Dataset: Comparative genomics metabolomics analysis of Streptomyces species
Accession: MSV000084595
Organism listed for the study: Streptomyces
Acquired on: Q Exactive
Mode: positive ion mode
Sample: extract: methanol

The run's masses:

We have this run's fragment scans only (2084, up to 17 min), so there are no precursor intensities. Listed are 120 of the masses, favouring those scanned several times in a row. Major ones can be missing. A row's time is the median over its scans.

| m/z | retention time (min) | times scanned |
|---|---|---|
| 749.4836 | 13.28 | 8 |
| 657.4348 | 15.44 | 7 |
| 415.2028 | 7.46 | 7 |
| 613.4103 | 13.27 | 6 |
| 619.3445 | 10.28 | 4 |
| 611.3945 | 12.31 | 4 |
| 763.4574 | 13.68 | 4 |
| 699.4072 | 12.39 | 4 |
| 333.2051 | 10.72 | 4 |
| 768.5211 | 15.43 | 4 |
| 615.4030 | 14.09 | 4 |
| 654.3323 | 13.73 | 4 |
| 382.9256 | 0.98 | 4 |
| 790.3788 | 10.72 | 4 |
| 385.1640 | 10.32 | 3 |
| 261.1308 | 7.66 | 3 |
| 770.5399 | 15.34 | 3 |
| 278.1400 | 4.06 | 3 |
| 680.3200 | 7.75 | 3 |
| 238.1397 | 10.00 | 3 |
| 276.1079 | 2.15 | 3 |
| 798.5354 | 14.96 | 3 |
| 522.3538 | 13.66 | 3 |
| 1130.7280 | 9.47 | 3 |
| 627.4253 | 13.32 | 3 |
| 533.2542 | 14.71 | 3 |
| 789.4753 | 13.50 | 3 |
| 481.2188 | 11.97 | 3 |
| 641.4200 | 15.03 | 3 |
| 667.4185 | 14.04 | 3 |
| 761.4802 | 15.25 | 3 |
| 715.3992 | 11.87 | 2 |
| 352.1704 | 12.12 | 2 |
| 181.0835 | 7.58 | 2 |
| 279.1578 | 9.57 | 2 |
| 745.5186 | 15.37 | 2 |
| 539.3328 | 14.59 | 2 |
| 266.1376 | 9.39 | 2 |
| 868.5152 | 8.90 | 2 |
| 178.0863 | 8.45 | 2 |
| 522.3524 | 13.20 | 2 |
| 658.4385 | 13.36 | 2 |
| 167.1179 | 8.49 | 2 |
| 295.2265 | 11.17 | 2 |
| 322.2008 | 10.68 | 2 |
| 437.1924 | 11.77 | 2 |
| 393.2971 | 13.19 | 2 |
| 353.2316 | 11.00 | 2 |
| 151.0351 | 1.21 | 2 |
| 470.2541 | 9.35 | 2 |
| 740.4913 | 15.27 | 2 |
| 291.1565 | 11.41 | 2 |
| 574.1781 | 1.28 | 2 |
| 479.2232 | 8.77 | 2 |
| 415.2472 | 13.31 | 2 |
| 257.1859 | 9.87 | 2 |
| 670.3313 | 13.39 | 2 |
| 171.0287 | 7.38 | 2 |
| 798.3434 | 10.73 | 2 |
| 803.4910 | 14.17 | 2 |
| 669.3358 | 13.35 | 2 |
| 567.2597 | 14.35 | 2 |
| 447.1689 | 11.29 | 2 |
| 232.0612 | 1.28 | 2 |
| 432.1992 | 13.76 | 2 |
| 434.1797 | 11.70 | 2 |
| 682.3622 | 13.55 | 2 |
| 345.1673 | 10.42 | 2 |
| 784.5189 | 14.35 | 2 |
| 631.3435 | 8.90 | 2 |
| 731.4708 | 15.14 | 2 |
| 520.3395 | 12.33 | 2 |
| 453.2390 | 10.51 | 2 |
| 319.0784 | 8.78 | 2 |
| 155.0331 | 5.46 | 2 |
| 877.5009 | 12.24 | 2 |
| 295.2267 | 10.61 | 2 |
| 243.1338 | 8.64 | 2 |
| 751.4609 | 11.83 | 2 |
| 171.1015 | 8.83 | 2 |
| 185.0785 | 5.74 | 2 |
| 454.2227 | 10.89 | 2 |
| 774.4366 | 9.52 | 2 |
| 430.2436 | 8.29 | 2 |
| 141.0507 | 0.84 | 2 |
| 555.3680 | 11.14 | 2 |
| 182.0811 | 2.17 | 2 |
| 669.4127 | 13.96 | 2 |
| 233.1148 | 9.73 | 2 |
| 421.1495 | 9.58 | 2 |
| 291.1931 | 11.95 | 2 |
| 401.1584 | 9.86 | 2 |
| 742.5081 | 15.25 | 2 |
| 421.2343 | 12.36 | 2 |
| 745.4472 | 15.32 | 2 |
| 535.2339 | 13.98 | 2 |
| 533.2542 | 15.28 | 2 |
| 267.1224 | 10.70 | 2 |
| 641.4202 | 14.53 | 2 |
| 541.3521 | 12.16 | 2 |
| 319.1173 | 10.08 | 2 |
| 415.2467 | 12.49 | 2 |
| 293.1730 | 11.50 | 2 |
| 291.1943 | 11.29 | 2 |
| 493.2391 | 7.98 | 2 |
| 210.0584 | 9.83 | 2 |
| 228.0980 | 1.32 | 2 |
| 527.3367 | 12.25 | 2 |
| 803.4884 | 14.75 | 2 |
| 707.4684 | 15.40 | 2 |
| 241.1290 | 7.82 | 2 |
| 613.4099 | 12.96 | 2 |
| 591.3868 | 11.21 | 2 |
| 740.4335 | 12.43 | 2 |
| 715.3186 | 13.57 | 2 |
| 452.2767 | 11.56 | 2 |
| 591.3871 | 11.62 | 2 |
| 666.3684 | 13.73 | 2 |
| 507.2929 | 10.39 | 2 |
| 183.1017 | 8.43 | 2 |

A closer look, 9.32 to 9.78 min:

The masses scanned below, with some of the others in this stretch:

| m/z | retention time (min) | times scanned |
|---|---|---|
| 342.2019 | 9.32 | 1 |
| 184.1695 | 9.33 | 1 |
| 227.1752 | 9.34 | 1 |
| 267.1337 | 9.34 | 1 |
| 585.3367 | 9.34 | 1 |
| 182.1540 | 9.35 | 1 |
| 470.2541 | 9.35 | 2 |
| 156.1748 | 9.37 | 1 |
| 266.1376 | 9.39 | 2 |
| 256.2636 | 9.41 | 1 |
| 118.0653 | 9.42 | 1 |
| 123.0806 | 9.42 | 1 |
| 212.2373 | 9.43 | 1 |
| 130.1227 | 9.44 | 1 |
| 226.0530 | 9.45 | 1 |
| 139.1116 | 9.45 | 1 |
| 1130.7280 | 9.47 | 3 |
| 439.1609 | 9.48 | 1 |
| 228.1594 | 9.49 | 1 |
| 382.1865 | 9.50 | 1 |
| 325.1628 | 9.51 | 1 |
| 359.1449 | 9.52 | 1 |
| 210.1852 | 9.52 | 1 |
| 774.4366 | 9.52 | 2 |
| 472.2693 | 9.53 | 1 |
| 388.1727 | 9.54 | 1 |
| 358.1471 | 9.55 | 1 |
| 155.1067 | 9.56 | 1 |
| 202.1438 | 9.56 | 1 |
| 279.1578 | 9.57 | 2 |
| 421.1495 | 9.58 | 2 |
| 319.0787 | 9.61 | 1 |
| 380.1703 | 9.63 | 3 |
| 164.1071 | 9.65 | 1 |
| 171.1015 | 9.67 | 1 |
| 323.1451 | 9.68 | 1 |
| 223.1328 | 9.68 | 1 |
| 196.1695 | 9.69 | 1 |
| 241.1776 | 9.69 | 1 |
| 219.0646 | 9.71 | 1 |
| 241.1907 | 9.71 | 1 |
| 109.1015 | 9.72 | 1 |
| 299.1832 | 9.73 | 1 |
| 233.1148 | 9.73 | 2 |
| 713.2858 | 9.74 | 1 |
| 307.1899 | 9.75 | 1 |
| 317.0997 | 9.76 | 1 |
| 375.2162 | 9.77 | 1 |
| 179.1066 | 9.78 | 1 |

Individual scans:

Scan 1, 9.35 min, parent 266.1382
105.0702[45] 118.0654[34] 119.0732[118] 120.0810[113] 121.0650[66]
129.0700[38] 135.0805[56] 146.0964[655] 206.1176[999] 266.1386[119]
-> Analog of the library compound (CC(Cc1ccccc1)NC(CC(=O)O)C(=O)O); mass difference +14.0157, +CH2. Formula C14H19NO4, [M+H]+. Reads as one more CH2 (methylated form or homolog).
Peaks:
m/z 105.0702 C8H9+ (loss of C6H11NO4)
m/z 118.0654 C8H8N+ (loss of C6H12O4)
m/z 119.0732 C8H9N+•
m/z 120.0810 C8H10N+ (loss of C6H10O4)
m/z 121.0650 C8H9O+ (loss of C6H11NO3)
m/z 129.0700 C10H9+ (loss of C4H11NO4)
m/z 135.0805 C9H11O+ (loss of C5H9NO3)
m/z 146.0964 C10H12N+ (loss of C4H8O4)
m/z 206.1176 C12H16NO2+ (loss of C2H4O2)
m/z 266.1386 C14H20NO4+ precursor

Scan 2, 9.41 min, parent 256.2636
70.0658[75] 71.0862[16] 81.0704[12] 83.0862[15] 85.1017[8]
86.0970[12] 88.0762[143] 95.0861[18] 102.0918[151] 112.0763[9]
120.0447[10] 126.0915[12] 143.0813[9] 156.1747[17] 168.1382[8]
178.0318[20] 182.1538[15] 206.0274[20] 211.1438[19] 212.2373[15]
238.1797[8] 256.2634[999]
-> [M+H]+ of C16H33NO; a weak lead is 4-Dodecylmorpholine, CCCCCCCCCCCCN1CCOCC1 or something close to it. Likely class: Organonitrogen compounds.
Peaks:
m/z 70.0658 C4H8N+ (loss of C12H26O)
m/z 71.0862 C5H11+ (loss of C11H23NO)
m/z 81.0704 C6H9+
m/z 83.0862 C6H11+ (loss of C10H23NO)
m/z 85.1017 C6H13+ (loss of C10H21NO)
m/z 86.0970 C5H12N+ (loss of C11H22O)
m/z 88.0762 C4H10NO+ (loss of C12H24)
m/z 95.0861 C7H11+
m/z 102.0918 C5H12NO+ (loss of C11H22)
m/z 156.1747 C10H22N+ (loss of C6H12O)
m/z 212.2373 C14H30N+ (loss of C2H4O)
m/z 256.2634 C16H34NO+ precursor

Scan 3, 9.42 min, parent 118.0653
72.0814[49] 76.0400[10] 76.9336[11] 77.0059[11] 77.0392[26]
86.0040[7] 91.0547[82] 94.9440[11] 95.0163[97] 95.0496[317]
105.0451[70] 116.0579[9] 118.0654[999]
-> The ion is C8H8N+. A better scan would help confirm this.

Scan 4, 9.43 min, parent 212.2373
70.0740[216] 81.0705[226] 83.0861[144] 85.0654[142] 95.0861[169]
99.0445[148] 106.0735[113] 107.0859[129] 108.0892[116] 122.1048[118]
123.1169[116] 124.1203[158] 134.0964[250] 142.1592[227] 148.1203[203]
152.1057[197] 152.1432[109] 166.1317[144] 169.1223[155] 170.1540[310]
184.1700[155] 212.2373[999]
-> The ion is C14H30N+. This ion alone may not settle the call. Much of the strong signal is not assigned to this ion.

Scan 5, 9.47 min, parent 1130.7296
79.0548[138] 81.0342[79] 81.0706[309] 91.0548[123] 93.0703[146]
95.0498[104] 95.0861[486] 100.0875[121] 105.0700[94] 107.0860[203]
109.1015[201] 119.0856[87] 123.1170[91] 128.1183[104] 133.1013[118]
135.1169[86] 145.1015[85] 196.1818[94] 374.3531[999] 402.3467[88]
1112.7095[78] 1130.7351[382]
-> Ion C58H104N3O18+, likely [M+H]+ of C58H103N3O18; structure open. Likely class: Macrolides and analogues.
Peaks:
m/z 79.0548 C6H7+
m/z 81.0342 C5H5O+
m/z 81.0706 C6H9+
m/z 91.0548 C7H7+
m/z 93.0703 C7H9+
m/z 95.0498 C6H7O+
m/z 95.0861 C7H11+
m/z 100.0875 C4H10N3+
m/z 105.0700 C8H9+
m/z 107.0860 C8H11+
m/z 109.1015 C8H13+
m/z 119.0856 C9H11+
m/z 123.1170 C9H15+
m/z 128.1183 C6H14N3+
m/z 133.1013 C10H13+
m/z 135.1169 C10H15+
m/z 145.1015 C11H13+
m/z 196.1818 C11H22N3+
m/z 374.3531 C24H44N3+
m/z 1130.7351 C58H104N3O18+ precursor

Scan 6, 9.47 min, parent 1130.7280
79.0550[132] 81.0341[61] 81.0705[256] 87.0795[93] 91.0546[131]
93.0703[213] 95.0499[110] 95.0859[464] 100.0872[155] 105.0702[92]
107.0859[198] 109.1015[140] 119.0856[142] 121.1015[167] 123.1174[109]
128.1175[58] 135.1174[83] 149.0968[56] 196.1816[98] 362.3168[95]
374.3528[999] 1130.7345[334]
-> The ion is C58H104N3O18+. Likely class: Macrolides and analogues.
Peaks:
m/z 79.0550 C6H7+
m/z 81.0341 C5H5O+
m/z 81.0705 C6H9+
m/z 91.0546 C7H7+
m/z 93.0703 C7H9+
m/z 95.0499 C6H7O+
m/z 95.0859 C7H11+
m/z 100.0872 C4H10N3+
m/z 105.0702 C8H9+
m/z 107.0859 C8H11+
m/z 109.1015 C8H13+
m/z 119.0856 C9H11+
m/z 121.1015 C9H13+
m/z 123.1174 C9H15+
m/z 135.1174 C10H15+
m/z 149.0968 C10H13O+
m/z 196.1816 C11H22N3+
m/z 362.3168 C22H40N3O+
m/z 374.3528 C24H44N3+
m/z 1130.7345 C58H104N3O18+ precursor

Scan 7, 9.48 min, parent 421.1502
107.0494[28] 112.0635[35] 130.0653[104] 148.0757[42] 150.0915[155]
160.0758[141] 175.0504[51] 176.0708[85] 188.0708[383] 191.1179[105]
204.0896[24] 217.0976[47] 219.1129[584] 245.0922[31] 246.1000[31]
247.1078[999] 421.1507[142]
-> The ion is C22H21N4O5+. Likely class: Carboxylic acids and derivatives.
Peaks:
m/z 130.0653 C9H8N+
m/z 148.0757 C9H10NO+
m/z 150.0915 C9H12NO+
m/z 160.0758 C10H10NO+
m/z 175.0504 C9H7N2O2+
m/z 176.0708 C10H10NO2+
m/z 188.0708 C11H10NO2+
m/z 191.1179 C11H15N2O+
m/z 217.0976 C12H13N2O2+
m/z 219.1129 C12H15N2O2+
m/z 247.1078 C13H15N2O3+ (loss of C9H6N2O2)
m/z 421.1507 C22H21N4O5+ precursor

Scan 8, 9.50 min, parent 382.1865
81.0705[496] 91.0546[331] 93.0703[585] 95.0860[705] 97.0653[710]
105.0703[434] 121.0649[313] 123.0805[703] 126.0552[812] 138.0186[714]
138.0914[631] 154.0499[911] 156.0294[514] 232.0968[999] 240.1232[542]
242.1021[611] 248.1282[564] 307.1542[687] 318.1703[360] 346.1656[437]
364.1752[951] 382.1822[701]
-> Ion C19H28NO7+, likely [M+H]+ of C19H27NO7; structure open.
Peaks:
m/z 81.0705 C6H9+
m/z 91.0546 C7H7+
m/z 93.0703 C7H9+
m/z 95.0860 C7H11+
m/z 97.0653 C6H9O+
m/z 105.0703 C8H9+
m/z 121.0649 C8H9O+
m/z 123.0805 C8H11O+
m/z 126.0552 C6H8NO2+
m/z 138.0186 C6H4NO3+
m/z 138.0914 C8H12NO+
m/z 154.0499 C7H8NO3+
m/z 156.0294 C6H6NO4+
m/z 232.0968 C13H14NO3+ (loss of C6H14O4)
m/z 240.1232 C12H18NO4+ (loss of C7H10O3)
m/z 242.1021 C11H16NO5+ (loss of C8H12O2)
m/z 248.1282 C14H18NO3+ (loss of C5H10O4)
m/z 307.1542 C17H23O5+ (loss of C2H5NO2)
m/z 318.1703 C18H24NO4+ (loss of CH2O2 + H2O)
m/z 346.1656 C19H24NO5+ (loss of 2 H2O)
m/z 364.1752 C19H26NO6+ (loss of H2O)

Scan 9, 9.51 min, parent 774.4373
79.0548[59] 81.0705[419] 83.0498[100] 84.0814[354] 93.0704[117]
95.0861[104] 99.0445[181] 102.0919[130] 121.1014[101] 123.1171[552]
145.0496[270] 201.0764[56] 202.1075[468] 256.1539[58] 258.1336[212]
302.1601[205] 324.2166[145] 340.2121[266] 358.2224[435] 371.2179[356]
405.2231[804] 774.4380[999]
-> Low-mass fragments fit 123.1171 C9H15+, 121.1014 C9H13+, 102.0919 C5H12NO+, 99.0445 C5H7O2+, 95.0861 C7H11+, 93.0704 C7H9+, 84.0814 C5H10N+, 83.0498 C5H7O+, 81.0705 C6H9+, 79.0548 C6H7+. Commonly read as 84.0814 (lysine or pipecolate immonium), though other structures fit. No formula scored well. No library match.

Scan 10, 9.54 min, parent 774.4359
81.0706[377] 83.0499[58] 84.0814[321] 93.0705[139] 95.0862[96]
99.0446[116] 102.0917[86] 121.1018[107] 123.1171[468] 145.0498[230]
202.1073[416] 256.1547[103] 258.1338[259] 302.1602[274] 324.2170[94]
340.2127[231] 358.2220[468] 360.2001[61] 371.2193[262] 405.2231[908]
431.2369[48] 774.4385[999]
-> Low-mass fragments fit 145.0498 C6H9O4+, 123.1171 C9H15+, 121.1018 C9H13+, 102.0917 C5H12NO+, 99.0446 C5H7O2+, 95.0862 C7H11+, 93.0705 C7H9+, 84.0814 C5H10N+, 83.0499 C5H7O+, 81.0706 C6H9+. Commonly read as 84.0814 (lysine or pipecolate immonium), though other structures fit. No formula scored well. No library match.

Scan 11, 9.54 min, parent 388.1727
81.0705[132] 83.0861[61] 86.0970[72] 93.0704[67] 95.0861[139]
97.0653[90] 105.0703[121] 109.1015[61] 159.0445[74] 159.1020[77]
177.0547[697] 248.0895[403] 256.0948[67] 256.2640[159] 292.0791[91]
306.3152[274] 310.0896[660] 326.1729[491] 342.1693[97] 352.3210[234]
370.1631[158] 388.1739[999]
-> Ion C16H26N3O8+, likely [M+H]+ of C16H25N3O8; structure open. Likely class: Carboxylic acids and derivatives. A better scan would help confirm this.
Peaks:
m/z 81.0705 C6H9+
m/z 83.0861 C6H11+
m/z 86.0970 C5H12N+
m/z 93.0704 C7H9+
m/z 95.0861 C7H11+
m/z 97.0653 C6H9O+
m/z 105.0703 C8H9+
m/z 109.1015 C8H13+
m/z 159.0445 C10H7O2+
m/z 159.1020 C8H15O3+
m/z 177.0547 C10H9O3+
m/z 292.0791 C9H14N3O8+ (loss of C7H12)
m/z 326.1729 C15H24N3O5+ (loss of CH2O3)
m/z 388.1739 C16H26N3O8+ precursor

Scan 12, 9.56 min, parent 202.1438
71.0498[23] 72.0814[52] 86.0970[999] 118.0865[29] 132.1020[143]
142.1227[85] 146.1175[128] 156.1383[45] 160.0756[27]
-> Ion C10H20NO3+, likely [M+H]+ of C10H19NO3; structure open. Likely class: Carboxylic acids and derivatives.
Peaks:
m/z 72.0814 C4H10N+ (loss of C6H10O3)
m/z 86.0970 C5H12N+ (loss of C5H8O3)
m/z 132.1020 C6H14NO2+ (loss of C4H6O)
m/z 142.1227 C8H16NO+ (loss of C2H4O2)
m/z 146.1175 C7H16NO2+ (loss of C3H4O)
m/z 156.1383 C9H18NO+ (loss of CH2O2)

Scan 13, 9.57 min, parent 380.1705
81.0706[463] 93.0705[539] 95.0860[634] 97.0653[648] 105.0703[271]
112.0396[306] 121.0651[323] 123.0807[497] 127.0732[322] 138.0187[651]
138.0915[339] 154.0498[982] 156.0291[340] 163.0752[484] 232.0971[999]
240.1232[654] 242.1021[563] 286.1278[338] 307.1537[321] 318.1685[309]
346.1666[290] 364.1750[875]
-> The ion is C19H26NO7+.
Peaks:
m/z 81.0706 C6H9+
m/z 93.0705 C7H9+
m/z 95.0860 C7H11+
m/z 97.0653 C6H9O+
m/z 105.0703 C8H9+
m/z 112.0396 C5H6NO2+
m/z 121.0651 C8H9O+
m/z 123.0807 C8H11O+
m/z 138.0187 C6H4NO3+
m/z 138.0915 C8H12NO+
m/z 154.0498 C7H8NO3+
m/z 156.0291 C6H6NO4+
m/z 163.0752 C10H11O2+
m/z 232.0971 C13H14NO3+ (loss of C6H12O4)
m/z 240.1232 C12H18NO4+ (loss of C7H8O3)
m/z 242.1021 C11H16NO5+ (loss of C8H10O2)

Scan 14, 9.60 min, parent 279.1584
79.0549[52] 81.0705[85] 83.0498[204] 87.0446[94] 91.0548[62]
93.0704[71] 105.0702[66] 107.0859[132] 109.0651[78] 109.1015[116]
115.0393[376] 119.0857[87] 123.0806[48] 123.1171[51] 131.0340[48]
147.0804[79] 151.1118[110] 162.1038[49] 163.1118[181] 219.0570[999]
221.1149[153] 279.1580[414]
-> Tentative composition C16H23O4+. A better scan would help confirm this.

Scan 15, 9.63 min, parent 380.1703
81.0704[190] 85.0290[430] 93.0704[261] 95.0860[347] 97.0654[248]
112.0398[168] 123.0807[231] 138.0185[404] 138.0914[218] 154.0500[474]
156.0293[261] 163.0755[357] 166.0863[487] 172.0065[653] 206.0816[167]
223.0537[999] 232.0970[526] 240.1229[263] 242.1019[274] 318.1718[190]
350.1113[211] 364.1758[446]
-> Tentative composition C19H26NO7+.
Peaks:
m/z 81.0704 C6H9+
m/z 85.0290 C4H5O2+
m/z 93.0704 C7H9+
m/z 95.0860 C7H11+
m/z 97.0654 C6H9O+
m/z 112.0398 C5H6NO2+
m/z 123.0807 C8H11O+
m/z 138.0185 C6H4NO3+
m/z 138.0914 C8H12NO+
m/z 154.0500 C7H8NO3+
m/z 156.0293 C6H6NO4+
m/z 163.0755 C10H11O2+
m/z 166.0863 C9H12NO2+
m/z 206.0816 C11H12NO3+ (loss of C8H14O4)
m/z 232.0970 C13H14NO3+ (loss of C6H12O4)
m/z 240.1229 C12H18NO4+ (loss of C7H8O3)
m/z 318.1718 C18H24NO4+ (loss of CH2O3)

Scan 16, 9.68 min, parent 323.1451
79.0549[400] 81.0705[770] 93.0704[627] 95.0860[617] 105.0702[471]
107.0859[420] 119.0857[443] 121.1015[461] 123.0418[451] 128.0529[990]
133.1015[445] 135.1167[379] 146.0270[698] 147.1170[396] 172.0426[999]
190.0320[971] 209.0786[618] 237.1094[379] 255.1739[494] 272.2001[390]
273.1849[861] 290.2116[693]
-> Low-mass fragments fit 147.1170 C11H15+, 135.1167 C10H15+, 133.1015 C10H13+, 121.1015 C9H13+, 119.0857 C9H11+, 107.0859 C8H11+, 105.0702 C8H9+, 95.0860 C7H11+, 93.0704 C7H9+, 81.0705 C6H9+, 79.0549 C6H7+. No formula scored well. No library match.

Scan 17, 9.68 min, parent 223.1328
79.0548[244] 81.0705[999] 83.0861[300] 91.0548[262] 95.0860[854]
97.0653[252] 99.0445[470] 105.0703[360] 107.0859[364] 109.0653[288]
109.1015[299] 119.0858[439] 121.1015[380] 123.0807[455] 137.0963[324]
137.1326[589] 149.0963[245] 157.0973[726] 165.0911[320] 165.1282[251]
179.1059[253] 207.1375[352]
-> Losses from the precursor: C3H2O3 to 137.1326. Low-mass fragments fit 165.1282 C11H17O+, 157.0973 C7H13N2O2+, 149.0963 C10H13O+, 137.1326 C10H17+, 137.0963 C9H13O+, 123.0807 C8H11O+, 121.1015 C9H13+, 119.0858 C9H11+, 109.1015 C8H13+, 109.0653 C7H9O+, 107.0859 C8H11+, 105.0703 C8H9+, 99.0445 C5H7O2+, 97.0653 C6H9O+, 95.0860 C7H11+, 91.0548 C7H7+, 83.0861 C6H11+, 81.0705 C6H9+, 79.0548 C6H7+. Commonly read as 91.0548 (benzyl or tropylium), though other structures fit. No formula scored well. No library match.

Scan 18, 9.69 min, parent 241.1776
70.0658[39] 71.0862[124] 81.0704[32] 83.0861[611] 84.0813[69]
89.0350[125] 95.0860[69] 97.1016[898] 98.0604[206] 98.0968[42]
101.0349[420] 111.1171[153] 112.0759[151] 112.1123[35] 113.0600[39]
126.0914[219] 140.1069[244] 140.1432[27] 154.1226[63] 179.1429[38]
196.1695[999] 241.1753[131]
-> Low-mass fragments fit 71.0862 C5H11+. No formula scored well. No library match.

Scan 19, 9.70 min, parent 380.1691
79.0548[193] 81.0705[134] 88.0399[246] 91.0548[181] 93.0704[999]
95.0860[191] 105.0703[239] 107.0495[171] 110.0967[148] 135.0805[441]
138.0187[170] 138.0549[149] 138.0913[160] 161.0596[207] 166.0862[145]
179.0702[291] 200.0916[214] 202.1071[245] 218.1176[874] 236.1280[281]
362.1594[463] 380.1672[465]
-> Ion C19H26NO7+, likely [M+H]+ of C19H25NO7; structure open.
Peaks:
m/z 79.0548 C6H7+
m/z 81.0705 C6H9+
m/z 88.0399 C3H6NO2+
m/z 91.0548 C7H7+
m/z 93.0704 C7H9+
m/z 95.0860 C7H11+
m/z 105.0703 C8H9+
m/z 107.0495 C7H7O+
m/z 110.0967 C7H12N+
m/z 135.0805 C9H11O+
m/z 138.0187 C6H4NO3+
m/z 138.0549 C7H8NO2+
m/z 138.0913 C8H12NO+
m/z 161.0596 C10H9O2+
m/z 166.0862 C9H12NO2+
m/z 179.0702 C10H11O3+
m/z 200.0916 C9H14NO4+ (loss of C10H12O3)
m/z 202.1071 C9H16NO4+ (loss of C10H10O3)
m/z 218.1176 C13H16NO2+ (loss of C6H10O5)
m/z 236.1280 C13H18NO3+ (loss of C6H8O4)
m/z 380.1672 C19H26NO7+ precursor

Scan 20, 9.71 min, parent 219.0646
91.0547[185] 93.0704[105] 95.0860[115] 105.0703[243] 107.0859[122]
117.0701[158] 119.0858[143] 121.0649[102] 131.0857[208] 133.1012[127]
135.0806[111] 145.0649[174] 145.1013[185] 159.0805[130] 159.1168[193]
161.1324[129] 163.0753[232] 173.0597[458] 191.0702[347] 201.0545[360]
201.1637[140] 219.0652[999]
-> Ion C12H11O4+, likely [M+H]+ of C12H10O4; structure open.
Peaks:
m/z 91.0547 C7H7+ (loss of C5H4O4)
m/z 105.0703 C8H9+ (loss of C4H2O4)
m/z 117.0701 C9H9+ (loss of C3H2O4)
m/z 119.0858 C9H11+ (loss of C3O4)
m/z 121.0649 C8H9O+ (loss of C4H2O3)
m/z 131.0857 C10H11+ (loss of C2O4)
m/z 135.0806 C9H11O+ (loss of C3O3)
m/z 145.0649 C10H9O+ (loss of C2H2O3)
m/z 163.0753 C10H11O2+ (loss of C2O2)
m/z 173.0597 C11H9O2+ (loss of CH2O2)
m/z 191.0702 C11H11O3+ (loss of CO)
m/z 201.0545 C12H9O3+ (loss of H2O)
m/z 219.0652 C12H11O4+ precursor
Structure candidates for C12H10O4 [M+H]+, most likely first:
Orthosporinin, CC=Cc1cc2cc(O)cc(O)c2c(=O)o1: 0.11
something else: 0.89

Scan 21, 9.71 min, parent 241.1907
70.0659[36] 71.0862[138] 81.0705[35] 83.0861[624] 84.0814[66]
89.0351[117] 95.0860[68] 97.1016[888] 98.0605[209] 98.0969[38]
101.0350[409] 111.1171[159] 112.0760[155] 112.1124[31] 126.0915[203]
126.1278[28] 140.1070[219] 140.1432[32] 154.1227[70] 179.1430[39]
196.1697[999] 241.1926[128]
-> Tentative composition C13H25N2O2+. Likely class: Carboxylic acids and derivatives.
Peaks:
m/z 71.0862 C5H11+ (loss of C8H14N2O2)
m/z 83.0861 C6H11+ (loss of C7H14N2O2)
m/z 84.0814 C5H10N+ (loss of C8H15NO2)
m/z 89.0351 C2H5N2O2+ (loss of C11H20)
m/z 95.0860 C7H11+ (loss of C6H14N2O2)
m/z 97.1016 C7H13+ (loss of C6H12N2O2)
m/z 98.0605 C5H8NO+ (loss of C8H17NO)
m/z 101.0350 C3H5N2O2+ (loss of C10H20)
m/z 111.1171 C8H15+ (loss of C5H10N2O2)
m/z 112.0760 C6H10NO+ (loss of C7H15NO)
m/z 126.0915 C7H12NO+ (loss of C6H13NO)
m/z 140.1070 C8H14NO+ (loss of C5H11NO)
m/z 154.1227 C9H16NO+ (loss of C4H9NO)
m/z 196.1697 C12H22NO+ (loss of CH3NO)
m/z 241.1926 C13H25N2O2+ precursor

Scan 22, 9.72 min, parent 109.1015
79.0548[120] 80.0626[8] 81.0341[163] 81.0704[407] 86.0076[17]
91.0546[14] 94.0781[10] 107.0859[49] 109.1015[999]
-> The ion is C8H13+.
Peaks:
m/z 79.0548 C6H7+ (loss of C2H6)
m/z 81.0704 C6H9+ (loss of C2H4)
m/z 109.1015 C8H13+ precursor

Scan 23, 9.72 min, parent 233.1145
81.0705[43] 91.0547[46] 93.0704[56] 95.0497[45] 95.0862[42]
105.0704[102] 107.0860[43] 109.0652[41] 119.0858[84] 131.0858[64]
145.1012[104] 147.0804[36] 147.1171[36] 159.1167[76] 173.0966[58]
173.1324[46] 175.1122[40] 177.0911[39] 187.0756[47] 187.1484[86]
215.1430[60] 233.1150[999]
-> Ion C12H18NaO3+, likely [M+Na]+ of C12H18O3; structure open.
Peaks:
m/z 81.0705 C6H9+ (loss of C6H9NaO3)
m/z 91.0547 C7H7+ (loss of C5H11NaO3)
m/z 93.0704 C7H9+ (loss of C5H9NaO3)
m/z 95.0497 C6H7O+ (loss of C6H11NaO2)
m/z 95.0862 C7H11+ (loss of C5H7NaO3)
m/z 105.0704 C8H9+ (loss of C4H9NaO3)
m/z 107.0860 C8H11+ (loss of C4H7NaO3)
m/z 109.0652 C7H9O+ (loss of C5H9NaO2)
m/z 119.0858 C9H11+ (loss of C3H7NaO3)
m/z 131.0858 C10H11+
m/z 145.1012 C11H13+
m/z 147.0804 C10H11O+
m/z 147.1171 C11H15+ (loss of CH3NaO3)
m/z 159.1167 C12H15+
m/z 173.0966 C12H13O+
m/z 175.1122 C12H15O+
m/z 177.0911 C11H13O2+
m/z 233.1150 C12H18NaO3+ precursor

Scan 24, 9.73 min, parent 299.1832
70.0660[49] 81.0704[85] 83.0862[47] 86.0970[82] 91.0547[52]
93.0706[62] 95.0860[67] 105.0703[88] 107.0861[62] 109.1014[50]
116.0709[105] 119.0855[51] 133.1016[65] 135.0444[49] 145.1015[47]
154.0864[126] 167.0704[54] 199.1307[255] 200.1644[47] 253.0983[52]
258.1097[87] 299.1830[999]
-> Low-mass fragments fit 145.1015 C11H13+, 133.1016 C10H13+, 119.0855 C9H11+, 109.1014 C8H13+, 107.0861 C8H11+, 105.0703 C8H9+, 95.0860 C7H11+, 93.0706 C7H9+, 91.0547 C7H7+, 86.0970 C5H12N+, 83.0862 C6H11+, 81.0704 C6H9+. Commonly read as 91.0547 (benzyl or tropylium), 86.0970 (leucine or isoleucine immonium), though other structures fit. No formula scored well. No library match.

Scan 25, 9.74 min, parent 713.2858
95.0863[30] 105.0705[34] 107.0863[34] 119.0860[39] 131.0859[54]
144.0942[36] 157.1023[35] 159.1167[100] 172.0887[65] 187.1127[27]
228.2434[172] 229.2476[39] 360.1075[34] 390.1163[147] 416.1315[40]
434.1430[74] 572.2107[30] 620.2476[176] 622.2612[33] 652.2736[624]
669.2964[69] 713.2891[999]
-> Losses from the precursor: CO2 to 669.2964. Low-mass fragments fit 131.0859 C10H11+, 119.0860 C9H11+, 107.0863 C8H11+, 105.0705 C8H9+. No formula scored well. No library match.

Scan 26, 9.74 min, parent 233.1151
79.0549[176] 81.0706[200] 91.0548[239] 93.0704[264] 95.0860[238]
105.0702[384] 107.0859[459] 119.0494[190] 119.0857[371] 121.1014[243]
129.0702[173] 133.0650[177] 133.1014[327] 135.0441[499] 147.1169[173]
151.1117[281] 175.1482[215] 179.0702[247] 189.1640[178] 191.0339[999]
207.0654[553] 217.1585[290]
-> Ion C12H18NaO3+, likely [M+Na]+ of C12H18O3; structure open. A better scan would help confirm this.
Peaks:
m/z 79.0549 C6H7+ (loss of C6H11NaO3)
m/z 81.0706 C6H9+ (loss of C6H9NaO3)
m/z 91.0548 C7H7+ (loss of C5H11NaO3)
m/z 93.0704 C7H9+ (loss of C5H9NaO3)
m/z 95.0860 C7H11+ (loss of C5H7NaO3)
m/z 105.0702 C8H9+ (loss of C4H9NaO3)
m/z 107.0859 C8H11+ (loss of C4H7NaO3)
m/z 119.0494 C8H7O+
m/z 119.0857 C9H11+ (loss of C3H7NaO3)
m/z 121.1014 C9H13+ (loss of C3H5NaO3)
m/z 129.0702 C10H9+
m/z 133.0650 C9H9O+
m/z 133.1014 C10H13+ (loss of C2H5NaO3)
m/z 135.0441 C8H7O2+
m/z 147.1169 C11H15+ (loss of CH3NaO3)
m/z 151.1117 C10H15O+ (loss of C2H3NaO2)

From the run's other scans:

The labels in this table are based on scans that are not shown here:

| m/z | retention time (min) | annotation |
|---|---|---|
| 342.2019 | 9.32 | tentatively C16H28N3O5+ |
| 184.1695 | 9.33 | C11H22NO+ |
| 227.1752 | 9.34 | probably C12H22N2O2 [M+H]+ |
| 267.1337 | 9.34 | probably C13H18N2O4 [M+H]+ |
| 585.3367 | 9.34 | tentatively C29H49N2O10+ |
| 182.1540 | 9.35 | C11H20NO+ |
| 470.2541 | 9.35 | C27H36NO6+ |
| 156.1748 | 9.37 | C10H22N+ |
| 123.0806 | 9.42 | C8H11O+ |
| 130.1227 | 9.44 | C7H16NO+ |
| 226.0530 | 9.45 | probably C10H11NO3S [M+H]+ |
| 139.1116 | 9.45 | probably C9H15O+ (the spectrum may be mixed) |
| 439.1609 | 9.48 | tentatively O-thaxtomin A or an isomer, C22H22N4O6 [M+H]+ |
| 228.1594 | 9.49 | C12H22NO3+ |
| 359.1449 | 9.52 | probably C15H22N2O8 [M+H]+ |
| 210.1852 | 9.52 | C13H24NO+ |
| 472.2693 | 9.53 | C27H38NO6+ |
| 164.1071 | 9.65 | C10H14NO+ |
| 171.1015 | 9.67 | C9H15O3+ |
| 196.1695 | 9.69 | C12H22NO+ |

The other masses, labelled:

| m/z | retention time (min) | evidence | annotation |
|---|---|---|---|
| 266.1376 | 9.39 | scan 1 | probably C14H19NO4 [M+H]+ |
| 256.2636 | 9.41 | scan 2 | tentatively 4-Dodecylmorpholine or an isomer, C16H33NO [M+H]+, usually a lab contaminant |
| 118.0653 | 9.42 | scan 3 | probably C8H8N+ |
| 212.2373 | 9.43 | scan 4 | probably C14H30N+ (the spectrum may be mixed) |
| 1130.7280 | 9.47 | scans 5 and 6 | probably C58H103N3O18 [M+H]+ |
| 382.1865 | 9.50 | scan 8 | probably C19H27NO7 [M+H]+ |
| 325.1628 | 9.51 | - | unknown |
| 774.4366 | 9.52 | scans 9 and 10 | unknown |
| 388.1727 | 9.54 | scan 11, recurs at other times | probably C16H25N3O8 [M+H]+ (perhaps background, or a peak's tail) |
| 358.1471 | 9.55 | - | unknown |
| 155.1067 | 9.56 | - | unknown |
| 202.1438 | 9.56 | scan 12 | probably C10H19NO3 [M+H]+ |
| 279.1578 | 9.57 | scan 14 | tentatively C16H23O4+ |
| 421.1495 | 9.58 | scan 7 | C22H21N4O5+ |
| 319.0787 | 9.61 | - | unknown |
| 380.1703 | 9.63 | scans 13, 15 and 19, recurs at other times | probably C19H25NO7 [M+H]+ (perhaps background, or a peak's tail) |
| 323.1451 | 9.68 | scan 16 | unknown |
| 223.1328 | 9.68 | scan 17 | unknown |
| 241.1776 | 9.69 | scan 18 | unknown |
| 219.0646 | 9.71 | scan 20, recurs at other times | probably C12H10O4 [M+H]+ (perhaps background, or a peak's tail) |
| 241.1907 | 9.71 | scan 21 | tentatively C13H25N2O2+ |
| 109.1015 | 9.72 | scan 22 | C8H13+ |
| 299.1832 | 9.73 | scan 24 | unknown |
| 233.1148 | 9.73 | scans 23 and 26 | probably C12H18O3 [M+Na]+ |
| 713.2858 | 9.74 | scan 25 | unknown |
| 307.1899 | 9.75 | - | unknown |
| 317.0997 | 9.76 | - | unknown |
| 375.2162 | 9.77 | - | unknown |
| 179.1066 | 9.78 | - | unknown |